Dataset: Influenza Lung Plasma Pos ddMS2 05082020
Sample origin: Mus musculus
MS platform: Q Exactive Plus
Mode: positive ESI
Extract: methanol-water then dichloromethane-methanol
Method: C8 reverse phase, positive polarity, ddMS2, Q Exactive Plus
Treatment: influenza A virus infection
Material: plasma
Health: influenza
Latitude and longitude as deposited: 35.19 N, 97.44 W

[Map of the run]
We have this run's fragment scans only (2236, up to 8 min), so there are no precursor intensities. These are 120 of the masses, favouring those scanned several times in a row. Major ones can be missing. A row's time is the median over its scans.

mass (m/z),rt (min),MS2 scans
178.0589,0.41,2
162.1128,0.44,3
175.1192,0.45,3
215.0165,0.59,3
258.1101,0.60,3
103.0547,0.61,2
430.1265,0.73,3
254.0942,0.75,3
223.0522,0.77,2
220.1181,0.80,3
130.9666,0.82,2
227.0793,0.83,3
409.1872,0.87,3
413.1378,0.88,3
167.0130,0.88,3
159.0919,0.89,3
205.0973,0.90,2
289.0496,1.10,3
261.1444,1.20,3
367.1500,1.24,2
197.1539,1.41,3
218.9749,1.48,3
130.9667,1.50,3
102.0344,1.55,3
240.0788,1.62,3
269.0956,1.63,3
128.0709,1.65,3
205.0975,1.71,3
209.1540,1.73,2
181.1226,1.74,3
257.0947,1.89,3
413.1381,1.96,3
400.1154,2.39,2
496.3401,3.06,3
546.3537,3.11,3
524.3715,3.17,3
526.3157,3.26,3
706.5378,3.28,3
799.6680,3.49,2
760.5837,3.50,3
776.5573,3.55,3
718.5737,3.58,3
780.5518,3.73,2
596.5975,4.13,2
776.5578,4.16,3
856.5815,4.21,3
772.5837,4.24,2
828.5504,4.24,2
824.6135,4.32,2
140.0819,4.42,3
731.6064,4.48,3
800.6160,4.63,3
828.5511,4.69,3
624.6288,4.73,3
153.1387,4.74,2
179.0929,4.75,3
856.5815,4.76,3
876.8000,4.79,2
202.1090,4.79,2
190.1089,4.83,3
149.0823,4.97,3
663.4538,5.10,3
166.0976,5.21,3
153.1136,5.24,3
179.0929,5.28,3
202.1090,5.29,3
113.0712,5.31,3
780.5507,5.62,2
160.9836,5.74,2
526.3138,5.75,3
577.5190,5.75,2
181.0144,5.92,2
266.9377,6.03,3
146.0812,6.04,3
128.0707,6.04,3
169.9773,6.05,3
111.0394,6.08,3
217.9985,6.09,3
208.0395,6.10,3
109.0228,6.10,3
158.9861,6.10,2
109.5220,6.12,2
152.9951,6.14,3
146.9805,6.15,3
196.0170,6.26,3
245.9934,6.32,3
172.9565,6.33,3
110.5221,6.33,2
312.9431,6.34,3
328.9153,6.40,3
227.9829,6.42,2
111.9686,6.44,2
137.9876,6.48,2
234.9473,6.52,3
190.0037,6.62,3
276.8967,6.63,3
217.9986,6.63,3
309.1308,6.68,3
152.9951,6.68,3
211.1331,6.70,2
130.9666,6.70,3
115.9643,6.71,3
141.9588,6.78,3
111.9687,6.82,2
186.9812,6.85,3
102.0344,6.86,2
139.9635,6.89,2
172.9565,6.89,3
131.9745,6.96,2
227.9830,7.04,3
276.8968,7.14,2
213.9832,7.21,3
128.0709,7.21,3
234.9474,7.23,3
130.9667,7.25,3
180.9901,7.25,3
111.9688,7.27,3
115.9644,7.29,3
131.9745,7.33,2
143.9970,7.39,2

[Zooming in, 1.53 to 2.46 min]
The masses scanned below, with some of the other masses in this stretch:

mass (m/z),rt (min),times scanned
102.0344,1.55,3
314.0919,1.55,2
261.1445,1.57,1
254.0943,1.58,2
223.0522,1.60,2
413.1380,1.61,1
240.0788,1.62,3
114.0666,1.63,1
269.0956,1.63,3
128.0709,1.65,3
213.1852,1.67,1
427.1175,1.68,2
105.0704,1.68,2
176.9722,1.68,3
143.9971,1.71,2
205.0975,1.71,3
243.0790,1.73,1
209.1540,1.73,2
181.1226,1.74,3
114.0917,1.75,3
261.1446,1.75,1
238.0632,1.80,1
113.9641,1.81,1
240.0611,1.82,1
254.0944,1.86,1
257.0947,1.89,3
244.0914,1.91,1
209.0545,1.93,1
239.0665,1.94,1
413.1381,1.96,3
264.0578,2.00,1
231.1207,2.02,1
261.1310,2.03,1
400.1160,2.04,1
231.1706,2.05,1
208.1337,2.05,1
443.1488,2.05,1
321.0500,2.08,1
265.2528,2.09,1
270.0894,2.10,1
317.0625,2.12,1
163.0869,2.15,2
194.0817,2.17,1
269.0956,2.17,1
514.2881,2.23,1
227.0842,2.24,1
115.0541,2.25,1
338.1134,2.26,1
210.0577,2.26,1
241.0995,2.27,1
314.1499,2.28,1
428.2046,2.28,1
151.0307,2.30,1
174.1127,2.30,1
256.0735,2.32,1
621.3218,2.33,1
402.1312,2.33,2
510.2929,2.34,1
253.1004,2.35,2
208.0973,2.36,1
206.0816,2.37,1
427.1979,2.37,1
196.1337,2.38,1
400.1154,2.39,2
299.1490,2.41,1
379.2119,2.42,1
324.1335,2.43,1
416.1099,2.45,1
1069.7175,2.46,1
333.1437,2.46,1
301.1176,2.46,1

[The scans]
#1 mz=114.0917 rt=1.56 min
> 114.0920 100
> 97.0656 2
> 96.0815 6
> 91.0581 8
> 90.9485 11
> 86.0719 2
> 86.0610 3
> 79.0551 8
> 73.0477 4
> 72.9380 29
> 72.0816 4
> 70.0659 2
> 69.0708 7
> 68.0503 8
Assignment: Likely formula C6H11NO ([M+H]+, ion C6H12NO+).

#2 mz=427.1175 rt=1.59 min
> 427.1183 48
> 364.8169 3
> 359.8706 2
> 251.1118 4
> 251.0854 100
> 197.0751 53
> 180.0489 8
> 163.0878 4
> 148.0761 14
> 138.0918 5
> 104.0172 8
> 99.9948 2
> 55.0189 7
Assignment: Candidate ion formulas, none certain: C18H23N2O8S+, score 0.70. If right, neutral C18H22N2O8S, [M+H]+. Assuming C18H23N2O8S+: assigned ions: 251.0854 C12H15N2O2S+, 197.0751 C9H13N2OS+, 180.0489 C9H10NOS+, 163.0878 C9H11N2O+, 148.0761 C9H10NO+, 138.0918 C8H12NO+, 104.0172 C3H6NOS+, 55.0189 C3H3O+.

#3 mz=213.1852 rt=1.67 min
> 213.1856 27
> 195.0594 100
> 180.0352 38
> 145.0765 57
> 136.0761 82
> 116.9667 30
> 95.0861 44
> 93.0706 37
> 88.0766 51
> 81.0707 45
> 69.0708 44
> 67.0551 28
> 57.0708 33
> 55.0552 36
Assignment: Composition C13H25O2+; not identified further.

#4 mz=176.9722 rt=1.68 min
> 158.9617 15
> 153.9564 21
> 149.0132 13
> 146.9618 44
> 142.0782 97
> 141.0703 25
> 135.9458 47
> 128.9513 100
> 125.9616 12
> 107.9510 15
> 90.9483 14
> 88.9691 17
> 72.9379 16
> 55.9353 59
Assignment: Likely inorganic or metal-containing ion.

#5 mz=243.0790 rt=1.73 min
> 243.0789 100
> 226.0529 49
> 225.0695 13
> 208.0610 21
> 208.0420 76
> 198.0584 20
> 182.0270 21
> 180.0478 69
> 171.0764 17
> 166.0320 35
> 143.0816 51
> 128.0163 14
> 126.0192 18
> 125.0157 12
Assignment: Reads as iron adduct ion (FeC9H19N2O2+).

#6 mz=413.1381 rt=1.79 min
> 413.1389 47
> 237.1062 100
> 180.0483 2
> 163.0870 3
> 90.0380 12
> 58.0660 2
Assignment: Likely formula C18H24N2O7S ([M+H]+, ion C18H25N2O7S+). Likely class: Organooxygen compounds.
Structure candidates for C18H24N2O7S [M+H]+, most likely first:
  Cc1cc(OC2OC(C(=O)O)C(O)C(O)C2O)cc(C)c1NC1=NCCCS1 0.28
  Cc1ccc(OC2OC(C(=O)O)C(O)C(O)C2O)c(C)c1NC1=NCCCS1 0.26
  other 0.46
Fragment ions:
  m/z 413.1389 C18H25N2O7S+ (precursor)
  m/z 237.1062 C12H17N2OS+
  m/z 90.0380 C3H8NS+

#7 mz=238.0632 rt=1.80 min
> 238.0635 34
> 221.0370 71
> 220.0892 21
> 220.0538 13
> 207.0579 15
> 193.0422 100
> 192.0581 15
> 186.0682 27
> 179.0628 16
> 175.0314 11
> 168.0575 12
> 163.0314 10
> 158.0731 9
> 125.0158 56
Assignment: Likely formula C12H12ClNO2 ([M+H]+, ion C12H13ClNO2+).
Structure candidates for C12H12ClNO2 [M+H]+, most likely first:
  4-amino-4-(2-chlorophenyl)cyclohexane-1,3-dione, NC1(c2ccccc2Cl)CCC(=O)CC1=O 0.26
  3-amino-3-(2-chlorophenyl)cyclohexane-1,2-dione, NC1(c2ccccc2Cl)CCCC(=O)C1=O (in silico) 0.05
  other 0.69
Fragment ions:
  m/z 238.0635 C12H13ClNO2+ (precursor)
  m/z 221.0370 C12H10ClO2+
  m/z 220.0538 C12H11ClNO+
  m/z 193.0422 C11H10ClO+
  m/z 192.0581 C11H11ClN+
  m/z 179.0628 C11H12Cl+
  m/z 175.0314 C11H8Cl+
  m/z 168.0575 C9H11ClN+
  m/z 163.0314 C10H8Cl+
  m/z 125.0158 C7H6Cl+

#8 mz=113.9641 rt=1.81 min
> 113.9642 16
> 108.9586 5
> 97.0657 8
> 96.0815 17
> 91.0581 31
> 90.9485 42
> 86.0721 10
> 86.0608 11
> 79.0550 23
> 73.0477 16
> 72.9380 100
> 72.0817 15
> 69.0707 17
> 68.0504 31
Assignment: Reads as iron adduct ion (FeC2H4NO+).

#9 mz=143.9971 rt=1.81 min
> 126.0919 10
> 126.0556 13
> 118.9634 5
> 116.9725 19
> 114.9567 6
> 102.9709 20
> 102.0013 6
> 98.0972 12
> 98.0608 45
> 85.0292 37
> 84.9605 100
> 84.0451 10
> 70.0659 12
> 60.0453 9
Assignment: Reads as calcium adduct ion (CaC4H5N2Na+). This scan alone may not settle the call.

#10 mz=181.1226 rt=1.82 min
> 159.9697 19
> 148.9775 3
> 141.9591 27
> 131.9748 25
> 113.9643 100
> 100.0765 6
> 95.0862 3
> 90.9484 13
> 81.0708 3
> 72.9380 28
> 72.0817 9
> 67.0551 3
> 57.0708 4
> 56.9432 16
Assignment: Small ions: 72.0817 C4H10N+.

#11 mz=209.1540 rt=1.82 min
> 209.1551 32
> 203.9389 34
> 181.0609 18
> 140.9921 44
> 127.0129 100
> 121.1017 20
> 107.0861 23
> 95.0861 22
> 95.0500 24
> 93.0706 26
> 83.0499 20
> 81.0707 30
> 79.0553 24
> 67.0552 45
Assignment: Tentative composition C13H21O2+.
Fragment ions:
  m/z 209.1551 C13H21O2+ (precursor)
  m/z 121.1017 C9H13+
  m/z 107.0861 C8H11+
  m/z 95.0861 C7H11+
  m/z 95.0500 C6H7O+
  m/z 93.0706 C7H9+
  m/z 83.0499 C5H7O+
  m/z 81.0707 C6H9+
  m/z 79.0553 C6H7+
  m/z 67.0552 C5H7+

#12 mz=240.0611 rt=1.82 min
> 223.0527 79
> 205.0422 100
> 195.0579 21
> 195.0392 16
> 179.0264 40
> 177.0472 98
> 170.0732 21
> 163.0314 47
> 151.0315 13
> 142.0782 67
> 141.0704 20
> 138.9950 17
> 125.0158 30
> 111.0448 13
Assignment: Reads as calcium adduct ion (CaC9H16N2OS+).

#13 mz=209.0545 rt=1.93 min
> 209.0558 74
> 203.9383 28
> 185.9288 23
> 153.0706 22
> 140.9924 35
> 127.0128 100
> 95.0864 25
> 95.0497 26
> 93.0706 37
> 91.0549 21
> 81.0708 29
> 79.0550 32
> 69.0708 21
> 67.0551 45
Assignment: Level 4: C9H12ClF2O+.
Fragment ions:
  m/z 209.0558 C9H12ClF2O+ (precursor)
  m/z 140.9924 C4H4ClF2O+
  m/z 127.0128 C4H6ClF2+
  m/z 95.0864 C7H11+
  m/z 95.0497 C6H7O+
  m/z 93.0706 C7H9+
  m/z 91.0549 C7H7+
  m/z 81.0708 C6H9+
  m/z 69.0708 C5H9+
  m/z 67.0551 C5H7+

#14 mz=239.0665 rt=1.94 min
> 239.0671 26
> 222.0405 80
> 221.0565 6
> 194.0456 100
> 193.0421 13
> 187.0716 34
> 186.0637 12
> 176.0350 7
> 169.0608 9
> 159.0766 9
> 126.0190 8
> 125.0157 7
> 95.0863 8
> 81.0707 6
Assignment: Tentative composition C10H11N2O5+.
Fragment ions:
  m/z 239.0671 C10H11N2O5+ (precursor)
  m/z 222.0405 C10H8NO5+
  m/z 221.0565 C10H9N2O4+
  m/z 194.0456 C9H8NO4+
  m/z 176.0350 C9H6NO3+
  m/z 126.0190 C5H4NO3+
  m/z 95.0863 C7H11+
  m/z 81.0707 C6H9+

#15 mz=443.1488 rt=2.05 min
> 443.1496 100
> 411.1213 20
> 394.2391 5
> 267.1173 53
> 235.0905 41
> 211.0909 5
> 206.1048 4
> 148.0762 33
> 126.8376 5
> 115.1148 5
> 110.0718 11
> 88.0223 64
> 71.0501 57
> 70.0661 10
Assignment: Losses from the precursor: C6H8O6 to 267.1173. Small ions: 110.0718 C5H8N3+, 71.0501 C4H7O+, 70.0661 C4H8N+. Candidate ion formulas, none certain: C19H27N2O8S+, score 0.22.

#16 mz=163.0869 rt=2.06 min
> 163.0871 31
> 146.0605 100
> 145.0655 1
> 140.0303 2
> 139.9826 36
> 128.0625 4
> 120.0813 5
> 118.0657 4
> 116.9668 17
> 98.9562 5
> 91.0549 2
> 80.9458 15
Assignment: Composition C9H11N2O+; not identified further.
Fragment ions:
  m/z 163.0871 C9H11N2O+ (precursor)
  m/z 146.0605 C9H8NO+
  m/z 120.0813 C8H10N+
  m/z 118.0657 C8H8N+

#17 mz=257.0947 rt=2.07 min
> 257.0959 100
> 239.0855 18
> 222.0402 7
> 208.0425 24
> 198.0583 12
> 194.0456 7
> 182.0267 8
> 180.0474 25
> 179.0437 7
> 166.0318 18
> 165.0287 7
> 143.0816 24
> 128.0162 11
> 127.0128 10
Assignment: Reads as iron adduct ion (FeC10H21N2O2+).

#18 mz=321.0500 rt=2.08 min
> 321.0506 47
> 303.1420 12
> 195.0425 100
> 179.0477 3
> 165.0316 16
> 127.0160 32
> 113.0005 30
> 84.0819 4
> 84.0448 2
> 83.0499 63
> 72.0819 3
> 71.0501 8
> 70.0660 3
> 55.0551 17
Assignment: Small ions: 83.0499 C5H7O+, 71.0501 C4H7O+, 55.0551 C4H7+.

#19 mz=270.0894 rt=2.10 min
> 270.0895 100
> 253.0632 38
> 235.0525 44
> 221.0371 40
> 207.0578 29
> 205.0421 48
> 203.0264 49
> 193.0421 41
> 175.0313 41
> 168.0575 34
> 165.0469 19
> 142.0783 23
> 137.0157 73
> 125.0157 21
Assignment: Composition C13H17ClNO3+; not identified further.
Fragment ions:
  m/z 270.0895 C13H17ClNO3+ (precursor)
  m/z 253.0632 C13H14ClO3+
  m/z 235.0525 C13H12ClO2+
  m/z 221.0371 C12H10ClO2+
  m/z 207.0578 C12H12ClO+
  m/z 205.0421 C12H10ClO+
  m/z 203.0264 C12H8ClO+
  m/z 193.0421 C11H10ClO+
  m/z 175.0313 C11H8Cl+
  m/z 168.0575 C9H11ClN+
  m/z 165.0469 C10H10Cl+
  m/z 142.0783 C11H10+•
  m/z 137.0157 C8H6Cl+
  m/z 125.0157 C7H6Cl+

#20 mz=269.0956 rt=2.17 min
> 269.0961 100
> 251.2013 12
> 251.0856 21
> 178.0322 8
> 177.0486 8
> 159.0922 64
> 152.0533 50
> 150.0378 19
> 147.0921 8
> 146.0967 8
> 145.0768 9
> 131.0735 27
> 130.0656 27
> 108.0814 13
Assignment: Likely formula C12H16N2O3S ([M+H]+, ion C12H17N2O3S+).
Structure candidates for C12H16N2O3S [M+H]+, most likely first:
  Cc1cccc(CO)c1NC1=NCCCS1(=O)=O (in silico) 0.20
  other 0.80
Fragment ions:
  m/z 269.0961 C12H17N2O3S+ (precursor)
  m/z 251.0856 C12H15N2O2S+
  m/z 177.0486 C9H9N2S+
  m/z 159.0922 C10H11N2+
  m/z 152.0533 C8H10NS+
  m/z 150.0378 C8H8NS+
  m/z 147.0921 C9H11N2+
  m/z 146.0967 C10H12N+
  m/z 145.0768 C9H9N2+
  m/z 131.0735 C9H9N+•
  m/z 130.0656 C9H8N+
  m/z 108.0814 C7H10N+

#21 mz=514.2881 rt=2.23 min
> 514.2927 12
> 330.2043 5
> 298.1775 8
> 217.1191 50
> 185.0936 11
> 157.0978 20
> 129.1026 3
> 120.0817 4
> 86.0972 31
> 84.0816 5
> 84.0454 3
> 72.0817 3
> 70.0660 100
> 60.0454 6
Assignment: Likely formula C23H39N5O8 ([M+H]+, ion C23H40N5O8+). Likely class: Polypeptides.
Fragment ions:
  m/z 514.2927 C23H40N5O8+ (precursor)
  m/z 330.2043 C15H28N3O5+
  m/z 298.1775 C14H24N3O4+
  m/z 217.1191 C9H17N2O4+
  m/z 185.0936 C8H13N2O3+
  m/z 157.0978 C7H13N2O2+
  m/z 86.0972 C5H12N+
  m/z 84.0816 C5H10N+
  m/z 70.0660 C4H8N+
  m/z 60.0454 C2H6NO+

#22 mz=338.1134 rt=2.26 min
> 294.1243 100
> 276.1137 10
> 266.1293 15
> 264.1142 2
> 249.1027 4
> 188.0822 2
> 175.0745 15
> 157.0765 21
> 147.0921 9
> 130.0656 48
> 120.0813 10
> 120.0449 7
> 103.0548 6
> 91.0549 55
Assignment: Losses from the precursor: CO2 to 294.1243. Small ions: 157.0765 C10H9N2+, 147.0921 C9H11N2+, 130.0656 C9H8N+, 120.0813 C8H10N+, 103.0548 C8H7+, 91.0549 C7H7+.

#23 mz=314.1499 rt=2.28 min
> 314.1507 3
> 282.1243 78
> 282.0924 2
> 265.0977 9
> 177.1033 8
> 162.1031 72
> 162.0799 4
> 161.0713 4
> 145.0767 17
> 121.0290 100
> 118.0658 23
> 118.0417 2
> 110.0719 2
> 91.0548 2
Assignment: Composition C17H20N3O3+; not identified further.
Fragment ions:
  m/z 314.1507 C17H20N3O3+ (precursor)
  m/z 177.1033 C10H13N2O+
  m/z 162.1031 C9H12N3+
  m/z 145.0767 C9H9N2+
  m/z 121.0290 C7H5O2+
  m/z 118.0658 C8H8N+

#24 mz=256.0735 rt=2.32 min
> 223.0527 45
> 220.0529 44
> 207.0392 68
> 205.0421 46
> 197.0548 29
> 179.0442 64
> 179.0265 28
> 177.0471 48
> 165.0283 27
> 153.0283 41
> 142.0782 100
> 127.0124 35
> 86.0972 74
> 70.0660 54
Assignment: Tentative composition C16H11NNaO+. This ion alone may not settle the call.

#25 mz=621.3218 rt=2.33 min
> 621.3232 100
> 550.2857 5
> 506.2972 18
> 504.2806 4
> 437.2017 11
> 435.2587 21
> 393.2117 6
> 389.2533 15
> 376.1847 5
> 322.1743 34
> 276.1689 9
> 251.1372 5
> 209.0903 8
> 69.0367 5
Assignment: Likely formula C27H46N6O9 ([M+Na]+, ion C27H46N6NaO9+). Likely class: Polypeptides.
Fragment ions:
  m/z 621.3232 C27H46N6NaO9+ (precursor)
  m/z 506.2972 C23H41N5NaO6+
  m/z 504.2806 C23H39N5NaO6+
  m/z 376.1847 C14H26N5O7+
  m/z 322.1743 C11H24N5O6+

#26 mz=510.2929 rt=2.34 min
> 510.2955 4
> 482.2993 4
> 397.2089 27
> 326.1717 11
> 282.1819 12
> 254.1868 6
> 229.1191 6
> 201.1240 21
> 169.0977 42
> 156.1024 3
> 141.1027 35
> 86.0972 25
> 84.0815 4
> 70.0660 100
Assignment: Small ions: 86.0972 C5H12N+, 70.0660 C4H8N+.

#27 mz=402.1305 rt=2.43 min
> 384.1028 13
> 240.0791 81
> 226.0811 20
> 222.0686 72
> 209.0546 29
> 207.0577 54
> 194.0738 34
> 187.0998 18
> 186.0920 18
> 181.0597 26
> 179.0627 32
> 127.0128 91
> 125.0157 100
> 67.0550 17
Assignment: Losses from the precursor: C6H10O5 to 240.0791, C6H12O6 to 222.0686. Small ions: 67.0550 C5H7+.

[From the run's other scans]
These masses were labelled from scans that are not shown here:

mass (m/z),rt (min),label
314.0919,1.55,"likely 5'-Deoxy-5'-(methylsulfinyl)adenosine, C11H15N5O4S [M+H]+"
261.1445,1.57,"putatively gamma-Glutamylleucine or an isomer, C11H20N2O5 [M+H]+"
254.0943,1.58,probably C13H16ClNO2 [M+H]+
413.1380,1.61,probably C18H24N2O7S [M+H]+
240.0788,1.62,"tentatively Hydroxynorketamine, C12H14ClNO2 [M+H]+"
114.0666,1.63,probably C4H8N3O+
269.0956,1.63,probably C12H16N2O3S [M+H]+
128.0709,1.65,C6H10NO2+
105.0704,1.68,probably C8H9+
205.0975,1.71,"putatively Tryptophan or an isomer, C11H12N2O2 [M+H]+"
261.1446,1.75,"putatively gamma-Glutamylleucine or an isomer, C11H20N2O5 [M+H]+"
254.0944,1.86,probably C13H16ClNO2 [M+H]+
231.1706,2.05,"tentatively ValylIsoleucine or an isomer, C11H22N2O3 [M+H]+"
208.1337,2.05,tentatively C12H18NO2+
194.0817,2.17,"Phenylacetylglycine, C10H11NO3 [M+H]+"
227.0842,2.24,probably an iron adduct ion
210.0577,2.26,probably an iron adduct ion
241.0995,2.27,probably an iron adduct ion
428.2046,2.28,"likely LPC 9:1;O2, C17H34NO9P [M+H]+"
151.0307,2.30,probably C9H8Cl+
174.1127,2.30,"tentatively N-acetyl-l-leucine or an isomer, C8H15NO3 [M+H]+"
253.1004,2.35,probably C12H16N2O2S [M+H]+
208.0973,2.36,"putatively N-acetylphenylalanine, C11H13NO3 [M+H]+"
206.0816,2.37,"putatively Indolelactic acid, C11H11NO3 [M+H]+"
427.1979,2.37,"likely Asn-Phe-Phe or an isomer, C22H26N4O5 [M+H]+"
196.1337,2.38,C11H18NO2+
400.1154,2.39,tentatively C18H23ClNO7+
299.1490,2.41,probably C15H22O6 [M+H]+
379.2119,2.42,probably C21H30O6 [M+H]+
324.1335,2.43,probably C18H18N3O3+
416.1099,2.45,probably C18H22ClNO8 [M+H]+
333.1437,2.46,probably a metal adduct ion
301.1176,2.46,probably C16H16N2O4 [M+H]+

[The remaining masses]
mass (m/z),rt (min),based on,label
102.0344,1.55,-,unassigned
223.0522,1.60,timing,probably [M+H-NH3]+ of the molecule that gives 240.0788 (tentatively Hydroxynorketamine)
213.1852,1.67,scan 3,probably C13H25O2+
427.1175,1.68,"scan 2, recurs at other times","unassigned (perhaps background, or a peak's tail)"
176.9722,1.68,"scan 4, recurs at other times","probably an inorganic or metal-containing ion (perhaps background, or a peak's tail)"
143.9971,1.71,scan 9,probably a calcium adduct ion
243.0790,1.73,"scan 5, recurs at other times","probably an iron adduct ion (perhaps background, or a peak's tail)"
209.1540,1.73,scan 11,tentatively C13H21O2+
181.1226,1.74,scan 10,unassigned
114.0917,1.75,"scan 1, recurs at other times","probably C6H11NO [M+H]+ (perhaps background, or a peak's tail)"
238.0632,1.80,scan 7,probably C12H12ClNO2 [M+H]+
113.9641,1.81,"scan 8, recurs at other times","probably an iron adduct ion (perhaps background, or a peak's tail)"
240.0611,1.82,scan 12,probably a calcium adduct ion
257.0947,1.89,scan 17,probably an iron adduct ion
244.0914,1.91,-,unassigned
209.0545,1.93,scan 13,C9H12ClF2O+
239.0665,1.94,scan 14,tentatively C10H11N2O5+
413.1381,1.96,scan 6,probably C18H24N2O7S [M+H]+
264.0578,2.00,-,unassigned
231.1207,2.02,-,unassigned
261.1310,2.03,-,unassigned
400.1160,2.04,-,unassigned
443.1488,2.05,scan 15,unassigned
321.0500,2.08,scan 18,unassigned
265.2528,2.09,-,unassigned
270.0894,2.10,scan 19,C13H17ClNO3+
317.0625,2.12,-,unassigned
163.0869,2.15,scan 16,C9H11N2O+
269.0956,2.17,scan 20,probably C12H16N2O3S [M+H]+
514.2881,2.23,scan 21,probably C23H39N5O8 [M+H]+
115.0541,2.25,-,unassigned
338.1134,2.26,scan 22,unassigned
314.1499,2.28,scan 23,C17H20N3O3+
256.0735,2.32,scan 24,tentatively C16H11NNaO+
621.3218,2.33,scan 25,probably C27H46N6O9 [M+Na]+
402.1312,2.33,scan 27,unassigned
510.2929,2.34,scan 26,unassigned
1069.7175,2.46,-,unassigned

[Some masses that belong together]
- At 1.62 min, 2 masses probably come from one molecule, tentatively Hydroxynorketamine (C12H14ClNO2): 240.0788 [M+H]+ and 223.0522 [M+H-NH3]+.